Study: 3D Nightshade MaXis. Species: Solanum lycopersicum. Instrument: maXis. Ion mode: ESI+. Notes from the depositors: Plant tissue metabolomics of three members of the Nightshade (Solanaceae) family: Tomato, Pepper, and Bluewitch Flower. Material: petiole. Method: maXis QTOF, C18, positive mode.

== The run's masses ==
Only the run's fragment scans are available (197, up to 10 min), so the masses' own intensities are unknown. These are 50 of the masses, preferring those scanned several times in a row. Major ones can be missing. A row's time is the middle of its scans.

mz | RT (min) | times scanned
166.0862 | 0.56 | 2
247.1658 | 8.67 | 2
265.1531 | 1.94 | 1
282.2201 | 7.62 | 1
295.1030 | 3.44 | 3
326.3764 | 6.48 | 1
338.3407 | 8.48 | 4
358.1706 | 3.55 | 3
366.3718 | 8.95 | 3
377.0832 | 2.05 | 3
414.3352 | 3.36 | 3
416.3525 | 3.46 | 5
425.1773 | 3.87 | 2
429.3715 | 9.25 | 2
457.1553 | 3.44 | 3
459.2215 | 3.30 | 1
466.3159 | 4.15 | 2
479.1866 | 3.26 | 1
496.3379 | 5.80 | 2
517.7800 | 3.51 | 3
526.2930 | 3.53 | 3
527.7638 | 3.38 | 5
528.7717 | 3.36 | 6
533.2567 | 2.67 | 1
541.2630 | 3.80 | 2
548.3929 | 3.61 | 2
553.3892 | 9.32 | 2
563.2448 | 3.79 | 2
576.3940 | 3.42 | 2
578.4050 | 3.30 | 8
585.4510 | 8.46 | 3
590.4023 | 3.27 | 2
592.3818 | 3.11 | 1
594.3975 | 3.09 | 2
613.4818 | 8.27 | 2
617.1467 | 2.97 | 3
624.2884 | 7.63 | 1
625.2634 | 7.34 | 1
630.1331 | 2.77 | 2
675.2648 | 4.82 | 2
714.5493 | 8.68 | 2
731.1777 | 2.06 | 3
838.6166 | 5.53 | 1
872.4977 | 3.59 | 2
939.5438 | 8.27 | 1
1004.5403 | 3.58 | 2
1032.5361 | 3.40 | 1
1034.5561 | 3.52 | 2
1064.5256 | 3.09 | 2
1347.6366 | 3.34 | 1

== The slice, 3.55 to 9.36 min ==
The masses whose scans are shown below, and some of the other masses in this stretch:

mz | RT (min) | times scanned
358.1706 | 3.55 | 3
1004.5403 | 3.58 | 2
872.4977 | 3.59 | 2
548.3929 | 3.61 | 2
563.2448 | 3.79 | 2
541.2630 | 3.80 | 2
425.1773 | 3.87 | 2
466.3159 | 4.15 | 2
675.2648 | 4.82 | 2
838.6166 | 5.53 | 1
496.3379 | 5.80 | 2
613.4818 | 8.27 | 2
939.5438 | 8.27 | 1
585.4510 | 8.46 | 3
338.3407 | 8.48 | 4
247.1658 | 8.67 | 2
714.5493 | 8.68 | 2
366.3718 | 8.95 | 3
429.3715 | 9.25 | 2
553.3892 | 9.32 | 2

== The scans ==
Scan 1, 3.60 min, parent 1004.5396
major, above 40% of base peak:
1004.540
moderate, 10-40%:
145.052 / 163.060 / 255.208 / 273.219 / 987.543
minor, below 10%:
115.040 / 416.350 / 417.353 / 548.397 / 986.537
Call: Likely formula C49H81NO20 ([M+H]+, ion C49H82NO20+).
Structure candidates for C49H81NO20 [M+H]+, most likely first: 0.05 CC1CCC2CC3C(CC4C5CCC6CC(OC7OC(CO)C(OC8OC(CO)C(O)C(OC9OC(CO)C(O)C9O)C8OC8OC(CO)C(O)C(O)C8O)C(O)C7O)CCC6(C)C5CCC43C)N2C1 | 0.04 CC1CCC2(NC1)OC1CC3C4CCC5CC(OC6OC(COC7OC(CO)C(O)C(O)C7O)C(O)C(OC7OCC(O)C(O)C7O)C6OC6OCC(O)C(O)C6O)CCC5(C)C4CCC3(C)C1C2C (in silico) | 0.03 CC1CCC2(NC1)OC1CC3C4CCC5CC(OC6OC(CO)C(O)C(OC7OCC(O)C(OC8OC(CO)C(O)C(O)C8O)C7O)C6OC6OCC(O)C(O)C6O)CCC5(C)C4CCC3(C)C1C2C (in silico) | 0.88 something else
Peaks: 115.040 = C5H7O3+ | 163.060 = C6H11O5+ | 417.353 = C31H45+ | 986.537 = C49H80NO19+ (H2O lost) | 1004.540 = C49H82NO20+ (precursor)

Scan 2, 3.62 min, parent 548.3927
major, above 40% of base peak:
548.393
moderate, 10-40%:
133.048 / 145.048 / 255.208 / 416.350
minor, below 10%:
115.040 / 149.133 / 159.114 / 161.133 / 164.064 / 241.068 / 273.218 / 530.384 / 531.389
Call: Tentative composition C32H54NO6+.

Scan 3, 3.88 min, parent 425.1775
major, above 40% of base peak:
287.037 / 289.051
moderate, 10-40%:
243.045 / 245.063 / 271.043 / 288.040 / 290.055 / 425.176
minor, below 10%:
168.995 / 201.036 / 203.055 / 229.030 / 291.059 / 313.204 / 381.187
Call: Likely formula C19H30O9 ([M+Na]+, ion C19H30NaO9+).

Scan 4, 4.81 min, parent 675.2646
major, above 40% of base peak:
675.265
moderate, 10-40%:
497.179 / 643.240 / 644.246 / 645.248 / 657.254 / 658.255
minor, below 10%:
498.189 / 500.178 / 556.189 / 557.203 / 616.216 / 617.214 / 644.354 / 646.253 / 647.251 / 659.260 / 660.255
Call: Tentative formulas, best first: C35H39N4O10+ 0.21. Mass differences fit H2O to 657.254, CH4O to 643.240.

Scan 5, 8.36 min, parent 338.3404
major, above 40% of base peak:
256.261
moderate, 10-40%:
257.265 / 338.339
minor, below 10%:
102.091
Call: Composition C22H44NO+; not identified further. This scan alone may not settle the call.

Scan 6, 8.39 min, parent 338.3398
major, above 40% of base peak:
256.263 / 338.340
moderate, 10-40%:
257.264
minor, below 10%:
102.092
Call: [M+H]+ of C22H43NO; probably N-cyclohexylhexadecanamide, CCCCCCCCCCCCCCCC(=O)NC1CCCCC1 or a near isomer.
Peaks: 102.092 = C5H12NO+ | 256.263 = C16H34NO+ (C6H10 lost) | 338.340 = C22H44NO+ (precursor)

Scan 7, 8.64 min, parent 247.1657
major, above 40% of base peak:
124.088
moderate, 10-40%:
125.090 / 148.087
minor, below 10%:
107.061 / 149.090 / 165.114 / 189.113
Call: Tentative composition C12H19N6+.
Peaks: 107.061 = C6H7N2+ | 124.088 = C6H10N3+ | 148.087 = C8H10N3+ (C4H9N3 lost) | 165.114 = C8H13N4+ (C4H6N2 lost) | 189.113 = C10H13N4+ (C2H6N2 lost)

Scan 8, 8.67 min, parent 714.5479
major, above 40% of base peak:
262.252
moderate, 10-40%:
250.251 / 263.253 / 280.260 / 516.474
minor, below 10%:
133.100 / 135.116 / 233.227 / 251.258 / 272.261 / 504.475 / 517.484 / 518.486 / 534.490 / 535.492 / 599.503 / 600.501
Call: A weak lead: HexCer 34:2;O3, C40H75NO9, [M+H]+.
Peaks: 135.116 = C10H15+ | 233.227 = C17H29+ | 250.251 = C17H32N+ | 262.252 = C18H32N+ | 272.261 = C16H34NO2+ | 504.475 = C33H62NO2+ | 517.484 = C31H65O5+ | 534.490 = C34H64NO3+ | 535.492 = C38H63O+ | 599.503 = C39H67O4+ | 600.501 = C38H66NO4+

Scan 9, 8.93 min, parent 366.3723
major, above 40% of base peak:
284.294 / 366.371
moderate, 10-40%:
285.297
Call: Tentatively N-cyclohexyloctadecanamide, CCCCCCCCCCCCCCCCCC(=O)NC1CCCCC1 or a related isomer (C24H47NO, [M+H]+).
Peaks: 284.294 = C18H38NO+ (C6H10 lost) | 366.371 = C24H48NO+ (precursor)

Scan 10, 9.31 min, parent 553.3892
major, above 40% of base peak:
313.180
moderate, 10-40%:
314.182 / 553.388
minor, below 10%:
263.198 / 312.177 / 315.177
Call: Likely formula C30H58O5S ([M+Na]+, ion C30H58NaO5S+).
Structure candidates for C30H58O5S [M+Na]+, most likely first: 0.37 Didodecyl 3,3'-sulphinylbispropionate, CCCCCCCCCCCCOC(=O)CC[S+]([O-])CCC(=O)OCCCCCCCCCCCC | 0.63 something else
Peaks: 263.198 = C15H28NaO2+ | 313.180 = C15H30NaO3S+ | 553.388 = C30H58NaO5S+ (precursor)

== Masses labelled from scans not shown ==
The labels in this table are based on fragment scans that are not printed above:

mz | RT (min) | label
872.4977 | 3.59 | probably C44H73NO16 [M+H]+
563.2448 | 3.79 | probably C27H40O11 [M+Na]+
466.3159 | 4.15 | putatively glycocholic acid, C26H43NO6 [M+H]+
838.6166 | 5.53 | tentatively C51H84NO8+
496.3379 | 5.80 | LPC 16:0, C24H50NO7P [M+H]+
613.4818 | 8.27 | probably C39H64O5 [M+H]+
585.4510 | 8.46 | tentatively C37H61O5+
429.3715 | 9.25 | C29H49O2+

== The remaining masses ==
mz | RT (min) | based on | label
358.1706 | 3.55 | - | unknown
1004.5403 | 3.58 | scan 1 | probably C49H81NO20 [M+H]+
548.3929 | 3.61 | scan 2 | tentatively C32H54NO6+
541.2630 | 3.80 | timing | probably [M+H]+ of the molecule that gives 563.2448 (C27H40O11)
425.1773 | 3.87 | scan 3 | probably C19H30O9 [M+Na]+
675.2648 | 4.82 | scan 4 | unknown
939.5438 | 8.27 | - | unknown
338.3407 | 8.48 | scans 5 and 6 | likely N-cyclohexylhexadecanamide or an isomer, C22H43NO [M+H]+, usually a lab contaminant
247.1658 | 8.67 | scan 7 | tentatively C12H19N6+
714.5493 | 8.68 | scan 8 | tentatively HexCer 34:2;O3, C40H75NO9 [M+H]+
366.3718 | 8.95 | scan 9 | tentatively N-cyclohexyloctadecanamide or an isomer, C24H47NO [M+H]+, usually a lab contaminant
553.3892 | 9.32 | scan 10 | probably C30H58O5S [M+Na]+

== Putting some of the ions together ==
- At 3.79 min, 2 masses probably come from one molecule, C27H40O11: 563.2448 [M+Na]+ and 541.2630 [M+H]+.